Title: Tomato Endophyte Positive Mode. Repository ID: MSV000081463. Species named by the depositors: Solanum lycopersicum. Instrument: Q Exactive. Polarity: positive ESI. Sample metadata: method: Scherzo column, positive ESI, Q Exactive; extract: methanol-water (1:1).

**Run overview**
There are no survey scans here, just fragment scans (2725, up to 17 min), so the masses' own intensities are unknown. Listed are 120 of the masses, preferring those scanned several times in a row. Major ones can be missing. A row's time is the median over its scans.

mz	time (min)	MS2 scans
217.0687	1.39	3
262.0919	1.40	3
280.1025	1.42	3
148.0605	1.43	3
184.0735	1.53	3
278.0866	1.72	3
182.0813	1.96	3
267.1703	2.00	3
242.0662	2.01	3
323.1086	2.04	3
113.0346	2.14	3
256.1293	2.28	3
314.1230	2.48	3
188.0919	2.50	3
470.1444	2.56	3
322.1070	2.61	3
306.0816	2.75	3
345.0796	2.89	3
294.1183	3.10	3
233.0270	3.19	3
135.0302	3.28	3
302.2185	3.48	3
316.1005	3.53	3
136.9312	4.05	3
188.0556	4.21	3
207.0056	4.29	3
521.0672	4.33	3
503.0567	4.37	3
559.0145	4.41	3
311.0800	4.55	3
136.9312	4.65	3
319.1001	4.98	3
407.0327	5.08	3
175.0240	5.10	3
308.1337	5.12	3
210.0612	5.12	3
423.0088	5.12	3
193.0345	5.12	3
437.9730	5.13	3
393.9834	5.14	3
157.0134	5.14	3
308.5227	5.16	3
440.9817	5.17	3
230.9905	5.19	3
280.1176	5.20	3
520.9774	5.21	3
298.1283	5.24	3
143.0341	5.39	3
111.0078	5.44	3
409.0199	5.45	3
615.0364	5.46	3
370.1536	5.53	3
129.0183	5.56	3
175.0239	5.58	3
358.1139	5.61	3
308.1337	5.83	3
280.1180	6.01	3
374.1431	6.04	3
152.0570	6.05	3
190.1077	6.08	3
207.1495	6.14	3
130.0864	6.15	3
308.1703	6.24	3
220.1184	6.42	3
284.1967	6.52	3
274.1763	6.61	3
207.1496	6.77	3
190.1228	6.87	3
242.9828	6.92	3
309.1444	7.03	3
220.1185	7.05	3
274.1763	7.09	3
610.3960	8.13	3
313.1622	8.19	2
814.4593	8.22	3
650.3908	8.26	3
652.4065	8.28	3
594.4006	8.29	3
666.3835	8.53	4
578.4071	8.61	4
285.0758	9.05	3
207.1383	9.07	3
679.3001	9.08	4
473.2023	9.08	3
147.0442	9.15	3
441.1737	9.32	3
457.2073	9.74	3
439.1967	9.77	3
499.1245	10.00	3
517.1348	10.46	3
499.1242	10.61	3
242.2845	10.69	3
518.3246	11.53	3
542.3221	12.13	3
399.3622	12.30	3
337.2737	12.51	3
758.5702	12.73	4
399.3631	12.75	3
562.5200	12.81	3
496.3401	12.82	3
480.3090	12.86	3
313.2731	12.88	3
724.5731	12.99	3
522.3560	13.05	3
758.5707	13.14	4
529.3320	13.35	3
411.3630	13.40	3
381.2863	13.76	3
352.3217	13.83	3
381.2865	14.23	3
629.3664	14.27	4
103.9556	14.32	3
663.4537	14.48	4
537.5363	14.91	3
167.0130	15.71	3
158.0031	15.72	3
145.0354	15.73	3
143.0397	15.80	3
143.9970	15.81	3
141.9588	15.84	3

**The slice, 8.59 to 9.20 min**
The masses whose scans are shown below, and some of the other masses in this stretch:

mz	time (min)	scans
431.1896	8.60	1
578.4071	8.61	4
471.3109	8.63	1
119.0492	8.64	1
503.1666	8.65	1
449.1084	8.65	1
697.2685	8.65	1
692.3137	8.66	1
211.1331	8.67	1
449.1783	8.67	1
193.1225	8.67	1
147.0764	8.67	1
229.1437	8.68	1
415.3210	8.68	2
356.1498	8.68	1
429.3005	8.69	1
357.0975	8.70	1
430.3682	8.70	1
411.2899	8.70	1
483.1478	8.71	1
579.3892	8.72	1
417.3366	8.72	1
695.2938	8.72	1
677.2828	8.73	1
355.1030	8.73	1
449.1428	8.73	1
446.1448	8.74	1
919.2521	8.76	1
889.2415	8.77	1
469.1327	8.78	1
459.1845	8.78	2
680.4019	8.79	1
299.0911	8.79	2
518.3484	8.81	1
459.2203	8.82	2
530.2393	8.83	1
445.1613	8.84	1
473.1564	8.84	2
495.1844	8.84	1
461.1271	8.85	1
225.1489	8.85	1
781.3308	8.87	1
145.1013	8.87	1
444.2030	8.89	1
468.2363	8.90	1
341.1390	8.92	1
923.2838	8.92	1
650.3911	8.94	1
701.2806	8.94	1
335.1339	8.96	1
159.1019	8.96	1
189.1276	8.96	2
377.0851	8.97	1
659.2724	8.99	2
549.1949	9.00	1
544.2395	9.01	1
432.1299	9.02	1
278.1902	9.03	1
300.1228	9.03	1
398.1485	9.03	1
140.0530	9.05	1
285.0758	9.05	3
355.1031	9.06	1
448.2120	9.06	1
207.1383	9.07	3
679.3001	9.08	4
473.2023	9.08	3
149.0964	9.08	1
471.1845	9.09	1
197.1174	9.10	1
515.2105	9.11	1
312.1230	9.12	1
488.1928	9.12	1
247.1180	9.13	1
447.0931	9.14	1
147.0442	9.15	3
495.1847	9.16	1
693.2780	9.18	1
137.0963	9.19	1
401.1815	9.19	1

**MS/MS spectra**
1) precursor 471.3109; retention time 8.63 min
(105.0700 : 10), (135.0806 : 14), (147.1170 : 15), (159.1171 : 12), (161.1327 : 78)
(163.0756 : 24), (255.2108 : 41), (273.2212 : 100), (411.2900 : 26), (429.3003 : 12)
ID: Ion formula probably C29H43O5+.
Peaks: 105.0700 = C8H9+; 135.0806 = C9H11O+; 147.1170 = C11H15+; 159.1171 = C12H15+; 161.1327 = C12H17+; 163.0756 = C10H11O2+; 255.2108 = C19H27+; 273.2212 = C19H29O+ loss of C10H14O4; 411.2900 = C27H39O3+ loss of C2H4O2; 429.3003 = C27H41O4+ loss of C2H2O

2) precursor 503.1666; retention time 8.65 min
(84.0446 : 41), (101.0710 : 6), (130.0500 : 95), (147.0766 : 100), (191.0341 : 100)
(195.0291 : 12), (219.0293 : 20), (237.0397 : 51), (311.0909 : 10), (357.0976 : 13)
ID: Ion C24H27N2O10+, likely [M+H]+ of C24H26N2O10; structure open.
Peaks: 84.0446 = C4H6NO+; 101.0710 = C4H9N2O+; 130.0500 = C5H8NO3+; 147.0766 = C5H11N2O3+; 191.0341 = C10H7O4+; 195.0291 = C9H7O5+; 219.0293 = C11H7O5+; 237.0397 = C11H9O6+; 311.0909 = C18H15O5+ loss of C6H12N2O5; 357.0976 = C19H17O7+ loss of C5H10N2O3

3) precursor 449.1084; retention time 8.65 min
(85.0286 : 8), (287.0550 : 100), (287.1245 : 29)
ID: Composition C21H21O11+; not identified further. Class: Flavonoids.
Peaks: 85.0286 = C4H5O2+; 287.0550 = C15H11O6+ loss of C6H10O5

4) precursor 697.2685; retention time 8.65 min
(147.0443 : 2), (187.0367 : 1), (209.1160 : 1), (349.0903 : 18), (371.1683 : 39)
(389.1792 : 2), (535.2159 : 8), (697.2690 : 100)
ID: Ion C31H46NaO16+, likely [M+Na]+ of C31H46O16; structure open. Class: Fatty Acyls.
Peaks: 147.0443 = C9H7O2+; 349.0903 = C15H18NaO8+; 371.1683 = C16H28NaO8+; 389.1792 = C16H30NaO9+; 535.2159 = C25H36NaO11+ loss of C6H10O5; 697.2690 = precursor

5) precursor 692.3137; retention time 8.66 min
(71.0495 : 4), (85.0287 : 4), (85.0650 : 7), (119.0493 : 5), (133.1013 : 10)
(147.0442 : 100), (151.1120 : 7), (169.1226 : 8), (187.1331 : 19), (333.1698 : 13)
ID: Appears at about the same time as scan 4, and the two masses fit one molecule, C31H46O16, as [M+Na]+ there and [M+NH4]+ here. The ion is then C31H50NO16+.
Peaks: 85.0650 = C5H9O+; 119.0493 = C8H7O+; 133.1013 = C10H13+; 147.0442 = C9H7O2+; 151.1120 = C10H15O+; 169.1226 = C10H17O2+; 187.1331 = C10H19O3+; 333.1698 = C19H25O5+

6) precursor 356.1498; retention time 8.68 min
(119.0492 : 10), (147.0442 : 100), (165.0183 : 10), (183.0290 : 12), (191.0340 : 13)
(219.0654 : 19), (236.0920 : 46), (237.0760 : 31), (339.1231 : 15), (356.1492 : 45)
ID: Composition C20H22NO5+; not identified further.
Peaks: 119.0492 = C8H7O+; 147.0442 = C9H7O2+; 165.0183 = C8H5O4+ loss of C12H17NO; 183.0290 = C8H7O5+ loss of C12H15N; 191.0340 = C10H7O4+ loss of C10H15NO; 219.0654 = C12H11O4+ loss of C8H11NO; 236.0920 = C12H14NO4+ loss of C8H8O; 237.0760 = C12H13O5+ loss of C8H9N; 339.1231 = C20H19O5+ loss of NH3; 356.1492 = precursor

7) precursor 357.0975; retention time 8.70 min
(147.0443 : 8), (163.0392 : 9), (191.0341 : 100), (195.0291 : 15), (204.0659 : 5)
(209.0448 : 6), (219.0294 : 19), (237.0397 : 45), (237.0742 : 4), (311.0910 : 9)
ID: Ion C19H17O7+, likely [M+H]+ of C19H16O7; structure open.
Peaks: 147.0443 = C9H7O2+; 163.0392 = C9H7O3+ loss of C10H10O4; 191.0341 = C10H7O4+ loss of C9H10O3; 195.0291 = C9H7O5+ loss of C10H10O2; 209.0448 = C10H9O5+ loss of C9H8O2; 219.0294 = C11H7O5+ loss of C8H10O2; 237.0397 = C11H9O6+ loss of C8H8O; 311.0910 = C18H15O5+ loss of CH2O2

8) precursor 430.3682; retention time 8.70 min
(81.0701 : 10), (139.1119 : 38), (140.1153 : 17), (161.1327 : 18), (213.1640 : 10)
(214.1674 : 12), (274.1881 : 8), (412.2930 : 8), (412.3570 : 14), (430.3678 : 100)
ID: Ion C28H48NO2+, likely [M+H]+ of C28H47NO2; structure open.
Possible structures for C28H47NO2 [M+H]+ (probability): 0.23 28-Methylspirosolan-3-ol, CC1CCC2(OC3CC4C5CCC6CC(O)CCC6(C)C5CCC4(C)C3C2C)N(C)C1; 0.10 COC1CCC2(C)C(CCC3C2CCC2(C)C3CC3OC4(CCC(C)CN4)C(C)C32)C1; 0.08 CCC1C2C(CC3C4CCC5CC(O)CCC5(C)C4CCC32C)OC12CCC(C)CN2; 0.59 not listed
Peaks: 81.0701 = C6H9+; 139.1119 = C9H15O+; 161.1327 = C12H17+; 213.1640 = C16H21+; 412.3570 = C28H46NO+ loss of H2O; 430.3678 = precursor

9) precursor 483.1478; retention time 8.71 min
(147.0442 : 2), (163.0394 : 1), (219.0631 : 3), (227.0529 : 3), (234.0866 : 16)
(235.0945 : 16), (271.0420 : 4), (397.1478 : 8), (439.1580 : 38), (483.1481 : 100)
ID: Ion C20H28NaO12+, likely [M+Na]+ of C20H28O12; structure open.
Possible structures for C20H28O12 [M+Na]+ (probability): 0.15 COc1cc(CCCO)cc(OC)c1OC1OC(COC(=O)CC(=O)O)C(O)C(O)C1O (in silico); 0.85 not listed
Peaks: 147.0442 = C9H7O2+; 219.0631 = C10H12NaO4+; 227.0529 = C8H12NaO6+; 234.0866 = C11H15NaO4+•; 235.0945 = C11H16NaO4+; 271.0420 = C9H12NaO8+; 397.1478 = C17H26NaO9+ loss of C3H2O3; 439.1580 = C19H28NaO10+ loss of CO2; 483.1481 = precursor

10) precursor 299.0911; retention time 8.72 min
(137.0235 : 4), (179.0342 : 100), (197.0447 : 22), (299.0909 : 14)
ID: Ion formula probably C17H15O5+.
Peaks: 137.0235 = C7H5O3+ loss of C10H10O2; 179.0342 = C9H7O4+ loss of C8H8O; 197.0447 = C9H9O5+ loss of C8H6; 299.0909 = precursor

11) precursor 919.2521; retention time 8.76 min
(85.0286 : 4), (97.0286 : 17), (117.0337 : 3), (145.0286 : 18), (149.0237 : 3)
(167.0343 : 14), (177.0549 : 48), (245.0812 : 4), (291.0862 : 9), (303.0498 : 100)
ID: Composition C42H47O23+; not identified further. Class: Flavonoids.
Peaks: 85.0286 = C4H5O2+; 97.0286 = C5H5O2+; 145.0286 = C9H5O2+; 167.0343 = C8H7O4+; 177.0549 = C10H9O3+; 245.0812 = C14H13O4+; 291.0862 = C15H15O6+; 303.0498 = C15H11O7+

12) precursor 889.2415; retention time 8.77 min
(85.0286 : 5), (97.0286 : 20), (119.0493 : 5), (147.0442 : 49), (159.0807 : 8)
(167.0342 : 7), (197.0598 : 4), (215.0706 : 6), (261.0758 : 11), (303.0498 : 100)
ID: Composition C41H45O22+; not identified further. Class: Flavonoids.
Peaks: 85.0286 = C4H5O2+; 97.0286 = C5H5O2+; 119.0493 = C8H7O+; 147.0442 = C9H7O2+; 159.0807 = C11H11O+; 167.0342 = C8H7O4+; 215.0706 = C13H11O3+; 261.0758 = C14H13O5+; 303.0498 = C15H11O7+

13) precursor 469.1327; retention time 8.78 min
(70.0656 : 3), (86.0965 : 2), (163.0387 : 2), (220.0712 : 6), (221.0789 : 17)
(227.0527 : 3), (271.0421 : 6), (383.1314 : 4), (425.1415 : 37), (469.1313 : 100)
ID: Ion C19H26NaO12+, likely [M+Na]+ of C19H26O12; structure open.
Peaks: 163.0387 = C9H7O3+; 220.0712 = C10H13NaO4+•; 221.0789 = C10H14NaO4+; 227.0527 = C8H12NaO6+; 271.0421 = C9H12NaO8+ loss of C10H14O4; 383.1314 = C16H24NaO9+ loss of C3H2O3; 425.1415 = C18H26NaO10+ loss of CO2; 469.1313 = precursor

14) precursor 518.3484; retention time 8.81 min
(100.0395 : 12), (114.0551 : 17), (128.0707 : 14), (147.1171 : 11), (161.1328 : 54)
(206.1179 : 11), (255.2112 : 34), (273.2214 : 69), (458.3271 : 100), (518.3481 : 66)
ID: Composition C30H48NO6+; not identified further. Class: Steroids and steroid derivatives.
Peaks: 100.0395 = C4H6NO2+; 114.0551 = C5H8NO2+; 128.0707 = C6H10NO2+; 147.1171 = C11H15+; 161.1328 = C12H17+; 206.1179 = C12H16NO2+; 255.2112 = C19H27+; 273.2214 = C19H29O+; 458.3271 = C28H44NO4+ loss of C2H4O2; 518.3481 = precursor

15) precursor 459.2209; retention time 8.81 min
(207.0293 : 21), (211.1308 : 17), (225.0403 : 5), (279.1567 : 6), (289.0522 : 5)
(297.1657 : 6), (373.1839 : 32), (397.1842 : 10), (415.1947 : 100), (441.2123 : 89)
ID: Ion C20H36NaO10+, likely [M+Na]+ of C20H36O10; structure open. Class: Fatty Acyls.
Peaks: 207.0293 = C10H7O5+; 211.1308 = C10H20NaO3+; 225.0403 = C10H9O6+; 279.1567 = C14H24NaO4+ loss of C6H12O6; 289.0522 = C9H14NaO9+ loss of C11H22O; 373.1839 = C16H30NaO8+ loss of C4H6O2; 397.1842 = C18H30NaO8+ loss of C2H6O2; 415.1947 = C18H32NaO9+ loss of C2H4O

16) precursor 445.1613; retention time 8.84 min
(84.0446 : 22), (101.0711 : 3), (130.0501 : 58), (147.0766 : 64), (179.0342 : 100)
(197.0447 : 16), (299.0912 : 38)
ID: Ion C22H25N2O8+, likely [M+H]+ of C22H24N2O8; structure open. Class: Flavonoids.
Peaks: 84.0446 = C4H6NO+; 130.0501 = C5H8NO3+; 147.0766 = C5H11N2O3+; 179.0342 = C9H7O4+; 197.0447 = C9H9O5+; 299.0912 = C17H15O5+ loss of C5H10N2O3

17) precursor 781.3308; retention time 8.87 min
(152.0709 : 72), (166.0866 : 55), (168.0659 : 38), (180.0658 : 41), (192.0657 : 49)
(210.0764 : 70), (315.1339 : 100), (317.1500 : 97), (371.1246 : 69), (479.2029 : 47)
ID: Low-mass fragments fit 168.0659 C8H10NO3+, 152.0709 C8H10NO2+.

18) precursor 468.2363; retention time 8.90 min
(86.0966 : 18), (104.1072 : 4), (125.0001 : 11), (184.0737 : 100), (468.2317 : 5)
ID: Tentatively the lipid LPC 12:2;O2 (C20H38NO9P, [M+H]+).
Peaks: 86.0966 = C5H12N+; 125.0001 = C2H6O4P+; 184.0737 = C5H15NO4P+; 468.2317 = precursor

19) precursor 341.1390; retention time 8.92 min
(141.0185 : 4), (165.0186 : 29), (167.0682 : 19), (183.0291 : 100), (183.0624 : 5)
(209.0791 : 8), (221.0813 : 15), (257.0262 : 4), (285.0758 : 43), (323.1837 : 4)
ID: Ion C20H21O5+, likely [M+H]+ of C20H20O5; structure open.
Possible structures for C20H20O5 [M+H]+ (probability): 0.22 6-Prenylnaringenin, CC(C)=CCc1c(O)cc2c(c1O)C(=O)CC(c1ccc(O)cc1)O2; 0.19 8-Prenylnaringenin, CC(C)=CCc1c(O)cc(O)c2c1OC(c1ccc(O)cc1)CC2=O; 0.59 not listed
Peaks: 141.0185 = C6H5O4+; 165.0186 = C8H5O4+ loss of C12H16O; 183.0291 = C8H7O5+ loss of C12H14; 221.0813 = C12H13O4+ loss of C8H8O; 285.0758 = C16H13O5+ loss of C4H8

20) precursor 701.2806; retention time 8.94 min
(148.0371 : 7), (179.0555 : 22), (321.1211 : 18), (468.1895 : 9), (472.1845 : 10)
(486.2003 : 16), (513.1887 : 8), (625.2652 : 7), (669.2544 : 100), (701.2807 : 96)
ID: Ion C35H42N4NaO10+, likely [M+Na]+ of C35H42N4O10; structure open.
Possible structures for C35H42N4O10 [M+Na]+ (probability): 0.40 Hv-NCC-1, COC(=O)C1C(=O)c2c([nH]c(Cc3[nH]c(C=O)c(C)c3CCO)c2C)C1c1[nH]c(CC2NC(=O)C(C(O)CO)=C2C)c(C)c1CCC(=O)O; 0.60 not listed
Peaks: 148.0371 = C6H7NNaO2+; 179.0555 = C6H11O6+; 468.1895 = C26H27N3NaO4+; 472.1845 = C25H27N3NaO5+; 486.2003 = C26H29N3NaO5+; 669.2544 = C34H38N4NaO9+ loss of CH4O; 701.2807 = precursor

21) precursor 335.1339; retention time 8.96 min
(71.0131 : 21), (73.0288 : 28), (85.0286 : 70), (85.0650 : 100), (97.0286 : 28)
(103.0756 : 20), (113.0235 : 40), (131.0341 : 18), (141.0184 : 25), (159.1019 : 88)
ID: Composition C14H23O9+; not identified further.
Peaks: 71.0131 = C3H3O2+; 73.0288 = C3H5O2+; 85.0286 = C4H5O2+; 85.0650 = C5H9O+; 97.0286 = C5H5O2+; 103.0756 = C5H11O2+; 113.0235 = C5H5O3+; 131.0341 = C5H7O4+; 141.0184 = C6H5O4+ loss of C8H18O5; 159.1019 = C8H15O3+ loss of C6H8O6

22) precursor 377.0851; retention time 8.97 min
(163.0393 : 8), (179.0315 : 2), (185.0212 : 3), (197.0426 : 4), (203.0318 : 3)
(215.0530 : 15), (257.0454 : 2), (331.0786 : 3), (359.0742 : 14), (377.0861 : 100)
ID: Tentative: Chlorogenic Acid (C16H18O9, [M+Na]+), O=C(C=Cc1ccc(O)c(O)c1)OC1CC(O)(C(=O)O)CC(O)C1O, or a close isomer. The isomer Cryptochlorogenic acid (O=C(C=Cc1ccc(O)c(O)c1)OC1C(O)CC(O)(C(=O)O)CC1O) fits about as well.
Peaks: 163.0393 = C9H7O3+; 179.0315 = C7H8NaO4+ loss of C9H10O5; 185.0212 = C9H6NaO3+ loss of C7H12O6; 197.0426 = C7H10NaO5+ loss of C9H8O4; 215.0530 = C7H12NaO6+ loss of C9H6O3; 359.0742 = C16H16NaO8+ loss of H2O; 377.0861 = precursor

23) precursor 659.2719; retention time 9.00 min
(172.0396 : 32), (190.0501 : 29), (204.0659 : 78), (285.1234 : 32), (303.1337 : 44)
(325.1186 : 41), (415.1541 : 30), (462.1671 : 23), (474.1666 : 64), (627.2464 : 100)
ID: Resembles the [M+H]+ spectrum of Ep-PxB-6 (C=CC1=C(C)C(=Cc2[nH]c(C3c4[nH]c(Cc5[nH]c(C=O)c(C)c5CCO)c(C)c4C(=O)C3C(=O)OC)c(CCC(=O)O)c2C)NC1=O, m/z 643.2762); the precursor differs by +O. That gives C35H38N4O9 ([M+H]+). Likely change: an extra oxygen (hydroxylated or oxidized form). The formula is firmer than the structure.
Peaks: 172.0396 = C10H6NO2+; 190.0501 = C10H8NO3+; 204.0659 = C11H10NO3+; 285.1234 = C16H17N2O3+; 303.1337 = C16H19N2O4+; 325.1186 = C18H17N2O4+; 415.1541 = C26H23O5+; 462.1671 = C25H24N3O6+ loss of C10H15NO3; 474.1666 = C26H24N3O6+ loss of C9H15NO3; 627.2464 = C34H35N4O8+ loss of CH4O

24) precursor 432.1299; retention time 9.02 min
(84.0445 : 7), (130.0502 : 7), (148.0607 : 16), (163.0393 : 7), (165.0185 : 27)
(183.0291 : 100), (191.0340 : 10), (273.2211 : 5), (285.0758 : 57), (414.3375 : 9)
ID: Formula candidates: C21H22NO9+ 0.79. If C21H22NO9+: fragment formulas: 285.0758 C16H13O5+, 191.0340 C10H7O4+, 183.0291 C8H7O5+, 165.0185 C8H5O4+, 163.0393 C9H7O3+.

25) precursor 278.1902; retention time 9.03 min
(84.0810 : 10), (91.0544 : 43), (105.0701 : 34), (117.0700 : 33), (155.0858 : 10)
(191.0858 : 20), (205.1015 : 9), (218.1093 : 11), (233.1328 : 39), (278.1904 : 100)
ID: Level 2: Amitriptyline | C20H23N | [M+H]+ | CN(C)CCC=C1c2ccccc2CCc2ccccc21.
Peaks: 84.0810 = C5H10N+ loss of C15H14; 91.0544 = C7H7+ benzyl/tropylium; 105.0701 = C8H9+ loss of C12H15N; 117.0700 = C9H9+ loss of C11H15N; 155.0858 = C12H11+ loss of C8H13N; 191.0858 = C15H11+ loss of C5H13N; 205.1015 = C16H13+ (piece *C=C1c2ccccc2CCc2ccccc21); 218.1093 = C17H14+•; 233.1328 = C18H17+ loss of C2H7N; 278.1904 = precursor

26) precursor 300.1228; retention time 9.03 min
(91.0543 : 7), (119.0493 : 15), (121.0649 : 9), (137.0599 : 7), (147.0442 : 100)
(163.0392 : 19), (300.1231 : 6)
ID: Composition C17H18NO4+; not identified further. Class: Cinnamic acids and derivatives.
Peaks: 91.0543 = C7H7+; 119.0493 = C8H7O+ loss of C9H11NO3; 121.0649 = C8H9O+ loss of C9H9NO3; 137.0599 = C8H9O2+ loss of C9H9NO2; 147.0442 = C9H7O2+ loss of C8H11NO2; 163.0392 = C9H7O3+ loss of C8H11NO; 300.1231 = precursor

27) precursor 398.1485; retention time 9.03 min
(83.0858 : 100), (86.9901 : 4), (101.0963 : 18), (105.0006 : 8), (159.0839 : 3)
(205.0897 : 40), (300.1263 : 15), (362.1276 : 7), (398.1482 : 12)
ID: Formula candidates: C15H28NO9S+ 0.58. Top candidate: [M+H]+ of C15H27NO9S. If C15H28NO9S+: fragment formulas: 362.1276 C15H24NO7S+, 300.1263 C14H22NO4S+, 205.0897 C9H17O3S+, 105.0006 C3H5O2S+, 101.0963 C6H13O+, 86.9901 C3H3OS+, 83.0858 C6H11+.

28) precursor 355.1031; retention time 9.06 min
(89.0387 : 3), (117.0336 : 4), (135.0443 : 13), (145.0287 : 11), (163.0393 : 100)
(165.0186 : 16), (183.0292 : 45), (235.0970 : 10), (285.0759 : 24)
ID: Formula C16H18O9, ion [M+H]+. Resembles Chlorogenic Acid (O=C(C=Cc1ccc(O)c(O)c1)OC1CC(O)(C(=O)O)CC(O)C1O) but not peak for peak; possibly an isomer. Ambiguous: Cryptochlorogenic acid (O=C(C=Cc1ccc(O)c(O)c1)OC1C(O)CC(O)(C(=O)O)CC1O) fits too. Compound class: Organooxygen compounds.
Peaks: 89.0387 = C7H5+; 117.0336 = C8H5O+; 135.0443 = C8H7O2+; 145.0287 = C9H5O2+; 163.0393 = C9H7O3+ loss of C7H12O6

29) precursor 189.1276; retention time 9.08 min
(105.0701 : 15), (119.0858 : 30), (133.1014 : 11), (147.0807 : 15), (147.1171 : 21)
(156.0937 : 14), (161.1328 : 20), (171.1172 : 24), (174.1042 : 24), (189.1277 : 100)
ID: Composition C13H17O+; not identified further.
Peaks: 105.0701 = C8H9+ loss of C5H8O; 119.0858 = C9H11+ loss of C4H6O; 133.1014 = C10H13+ loss of C3H4O; 147.0807 = C10H11O+ loss of C3H6; 147.1171 = C11H15+ loss of C2H2O; 156.0937 = C12H12+•; 161.1328 = C12H17+ loss of CO; 171.1172 = C13H15+ loss of H2O; 174.1042 = C12H14O+•; 189.1277 = precursor

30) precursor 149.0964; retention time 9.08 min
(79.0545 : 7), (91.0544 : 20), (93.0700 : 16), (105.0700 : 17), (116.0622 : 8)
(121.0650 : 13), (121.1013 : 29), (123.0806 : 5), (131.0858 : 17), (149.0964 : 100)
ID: Composition C10H13O+; not identified further.
Peaks: 79.0545 = C6H7+ loss of C4H6O; 91.0544 = C7H7+ loss of C3H6O; 93.0700 = C7H9+ loss of C3H4O; 105.0700 = C8H9+ loss of C2H4O; 116.0622 = C9H8+•; 121.0650 = C8H9O+ loss of C2H4; 121.1013 = C9H13+ loss of CO; 123.0806 = C8H11O+ loss of C2H2; 131.0858 = C10H11+ loss of H2O; 149.0964 = precursor

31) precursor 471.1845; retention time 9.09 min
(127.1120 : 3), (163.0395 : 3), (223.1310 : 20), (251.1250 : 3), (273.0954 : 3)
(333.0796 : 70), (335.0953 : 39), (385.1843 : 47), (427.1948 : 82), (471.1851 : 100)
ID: Ion C20H32NaO11+, likely [M+Na]+ of C20H32O11; structure open.
Peaks: 223.1310 = C11H20NaO3+; 333.0796 = C11H18NaO10+ loss of C9H14O; 335.0953 = C11H20NaO10+ loss of C9H12O; 385.1843 = C17H30NaO8+ loss of C3H2O3; 427.1948 = C19H32NaO9+ loss of CO2; 471.1851 = precursor

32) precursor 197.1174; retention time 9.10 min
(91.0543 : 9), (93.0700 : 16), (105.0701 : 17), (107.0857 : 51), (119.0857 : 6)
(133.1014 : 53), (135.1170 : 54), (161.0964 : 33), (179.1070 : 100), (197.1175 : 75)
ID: Putatively Loliolide (C11H16O3, [M+H]+): CC1(C)CC(O)CC2(C)OC(=O)C=C12. (Benzofurans).
Peaks: 91.0543 = C7H7+ loss of C4H10O3; 93.0700 = C7H9+ loss of C4H8O3; 105.0701 = C8H9+ loss of C3H8O3; 107.0857 = C8H11+ loss of C3H6O3; 119.0857 = C9H11+ loss of C2H6O3; 133.1014 = C10H13+ loss of CH2O2 + H2O; 135.1170 = C10H15+ loss of CH2O3; 161.0964 = C11H13O+ loss of 2 H2O; 179.1070 = C11H15O2+ loss of H2O; 197.1175 = precursor

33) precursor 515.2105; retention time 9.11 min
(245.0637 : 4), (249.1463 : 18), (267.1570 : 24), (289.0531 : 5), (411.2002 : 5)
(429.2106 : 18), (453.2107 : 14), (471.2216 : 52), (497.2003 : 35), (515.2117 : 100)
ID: Ion C22H36NaO12+, likely [M+Na]+ of C22H36O12; structure open.
Peaks: 245.0637 = C8H14NaO7+; 249.1463 = C13H22NaO3+; 267.1570 = C13H24NaO4+; 289.0531 = C9H14NaO9+; 429.2106 = C19H34NaO9+ loss of C3H2O3; 453.2107 = C21H34NaO9+ loss of CH2O3; 471.2216 = C21H36NaO10+ loss of CO2; 497.2003 = C22H34NaO11+ loss of H2O; 515.2117 = precursor

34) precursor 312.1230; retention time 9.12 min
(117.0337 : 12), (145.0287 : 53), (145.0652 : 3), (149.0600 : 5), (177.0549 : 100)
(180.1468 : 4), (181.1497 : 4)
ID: Composition C18H18NO4+; not identified further.
Peaks: 117.0337 = C8H5O+ loss of C10H13NO3; 145.0287 = C9H5O2+ loss of C9H13NO2; 149.0600 = C9H9O2+ loss of C9H9NO2; 177.0549 = C10H9O3+ loss of C8H9NO

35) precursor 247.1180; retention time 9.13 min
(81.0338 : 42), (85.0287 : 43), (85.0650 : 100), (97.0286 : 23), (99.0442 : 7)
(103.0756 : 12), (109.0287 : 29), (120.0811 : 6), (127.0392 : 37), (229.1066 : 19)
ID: Composition C11H19O6+; not identified further.
Peaks: 81.0338 = C5H5O+ loss of C6H14O5; 85.0287 = C4H5O2+ loss of C7H14O4; 85.0650 = C5H9O+ loss of C6H10O5; 97.0286 = C5H5O2+ loss of C6H14O4; 99.0442 = C5H7O2+ loss of C6H12O4; 103.0756 = C5H11O2+ loss of C6H8O4; 109.0287 = C6H5O2+; 127.0392 = C6H7O3+ loss of C5H12O3; 229.1066 = C11H17O5+ loss of H2O

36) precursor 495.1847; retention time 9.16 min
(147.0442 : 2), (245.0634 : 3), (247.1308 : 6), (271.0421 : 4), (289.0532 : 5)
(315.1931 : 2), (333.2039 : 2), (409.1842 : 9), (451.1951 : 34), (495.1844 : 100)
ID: Ion C22H32NaO11+, likely [M+Na]+ of C22H32O11; structure open.
Peaks: 147.0442 = C9H7O2+; 245.0634 = C8H14NaO7+; 247.1308 = C13H20NaO3+; 271.0421 = C9H12NaO8+; 289.0532 = C9H14NaO9+; 315.1931 = C18H28NaO3+ loss of C4H4O8; 333.2039 = C18H30NaO4+ loss of C4H2O7; 409.1842 = C19H30NaO8+ loss of C3H2O3; 451.1951 = C21H32NaO9+ loss of CO2; 495.1844 = precursor

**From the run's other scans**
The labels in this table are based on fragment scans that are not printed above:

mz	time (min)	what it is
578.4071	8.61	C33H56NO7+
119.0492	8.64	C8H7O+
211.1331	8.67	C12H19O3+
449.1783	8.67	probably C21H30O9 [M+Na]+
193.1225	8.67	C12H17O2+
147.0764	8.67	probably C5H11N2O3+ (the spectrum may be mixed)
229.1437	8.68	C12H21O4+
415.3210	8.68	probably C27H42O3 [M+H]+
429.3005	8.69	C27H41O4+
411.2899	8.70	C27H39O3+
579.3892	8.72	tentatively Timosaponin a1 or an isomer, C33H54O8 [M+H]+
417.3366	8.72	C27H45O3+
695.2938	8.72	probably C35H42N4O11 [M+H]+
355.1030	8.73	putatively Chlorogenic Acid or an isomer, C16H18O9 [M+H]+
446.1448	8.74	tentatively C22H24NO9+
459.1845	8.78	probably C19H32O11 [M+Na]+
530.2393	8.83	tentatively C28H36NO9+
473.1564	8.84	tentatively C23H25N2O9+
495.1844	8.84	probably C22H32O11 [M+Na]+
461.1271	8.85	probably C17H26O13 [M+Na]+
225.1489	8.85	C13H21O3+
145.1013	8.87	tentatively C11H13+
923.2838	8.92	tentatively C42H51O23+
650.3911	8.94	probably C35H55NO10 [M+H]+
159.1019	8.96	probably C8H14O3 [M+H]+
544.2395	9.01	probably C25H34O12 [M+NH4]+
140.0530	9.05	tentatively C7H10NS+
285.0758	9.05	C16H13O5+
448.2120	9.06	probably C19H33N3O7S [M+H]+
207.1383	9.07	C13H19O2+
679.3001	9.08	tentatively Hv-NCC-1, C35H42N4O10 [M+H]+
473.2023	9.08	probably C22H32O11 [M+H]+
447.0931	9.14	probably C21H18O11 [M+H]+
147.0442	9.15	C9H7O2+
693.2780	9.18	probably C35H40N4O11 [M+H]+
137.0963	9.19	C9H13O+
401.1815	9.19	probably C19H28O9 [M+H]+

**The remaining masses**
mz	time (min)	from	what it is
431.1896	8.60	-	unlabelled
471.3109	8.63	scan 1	tentatively C29H43O5+
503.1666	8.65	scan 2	probably C24H26N2O10 [M+H]+
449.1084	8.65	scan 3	C21H21O11+
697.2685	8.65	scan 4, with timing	probably [M+Na]+ of the molecule that gives 692.3137 (C31H46O16)
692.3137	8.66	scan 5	probably C31H46O16 [M+NH4]+
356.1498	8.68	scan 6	C20H22NO5+
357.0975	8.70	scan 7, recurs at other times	probably C19H16O7 [M+H]+ (perhaps background, or a peak's tail)
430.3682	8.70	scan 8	probably C28H47NO2 [M+H]+
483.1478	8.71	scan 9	probably C20H28O12 [M+Na]+
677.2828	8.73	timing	probably [M+H-H2O]+ of the molecule that gives 695.2938 (C35H42N4O11)
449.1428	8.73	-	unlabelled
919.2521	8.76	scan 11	C42H47O23+
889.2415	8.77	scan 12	C41H45O22+
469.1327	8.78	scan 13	probably C19H26O12 [M+Na]+
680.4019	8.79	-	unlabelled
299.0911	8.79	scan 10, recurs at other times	tentatively C17H15O5+ (perhaps background, or a peak's tail)
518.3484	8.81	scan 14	C30H48NO6+
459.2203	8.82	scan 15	probably C20H36O10 [M+Na]+
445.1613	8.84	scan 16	probably C22H24N2O8 [M+H]+
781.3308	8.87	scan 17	unlabelled
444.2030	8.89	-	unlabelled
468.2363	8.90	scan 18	tentatively LPC 12:2;O2, C20H38NO9P [M+H]+
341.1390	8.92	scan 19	probably C20H20O5 [M+H]+
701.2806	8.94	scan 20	probably C35H42N4O10 [M+Na]+
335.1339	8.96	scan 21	C14H23O9+
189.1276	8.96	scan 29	C13H17O+
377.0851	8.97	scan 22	tentatively Chlorogenic Acid or an isomer, C16H18O9 [M+Na]+
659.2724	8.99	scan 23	probably C35H38N4O9 [M+H]+
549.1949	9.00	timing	probably [M+Na]+ of the molecule that gives 544.2395 (C25H34O12)
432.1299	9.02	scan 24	unlabelled
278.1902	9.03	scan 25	putatively Amitriptyline, C20H23N [M+H]+
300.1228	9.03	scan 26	C17H18NO4+
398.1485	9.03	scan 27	unlabelled
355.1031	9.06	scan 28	tentatively Chlorogenic Acid or an isomer, C16H18O9 [M+H]+
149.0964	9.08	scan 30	C10H13O+
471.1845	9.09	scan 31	probably C20H32O11 [M+Na]+
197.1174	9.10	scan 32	putatively Loliolide, C11H16O3 [M+H]+
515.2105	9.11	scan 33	probably C22H36O12 [M+Na]+
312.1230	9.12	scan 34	C18H18NO4+
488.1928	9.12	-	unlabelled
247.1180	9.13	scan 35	C11H19O6+
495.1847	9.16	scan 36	probably C22H32O11 [M+Na]+

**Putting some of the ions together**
- At 8.66 min, 2 masses probably come from one molecule, C31H46O16: 692.3137 [M+NH4]+ and 697.2685 [M+Na]+.
- At 8.72 min, 2 masses probably come from one molecule, C35H42N4O11: 695.2938 [M+H]+ and 677.2828 [M+H-H2O]+.
- At 9.01 min, 2 masses probably come from one molecule, C25H34O12: 544.2395 [M+NH4]+ and 549.1949 [M+Na]+.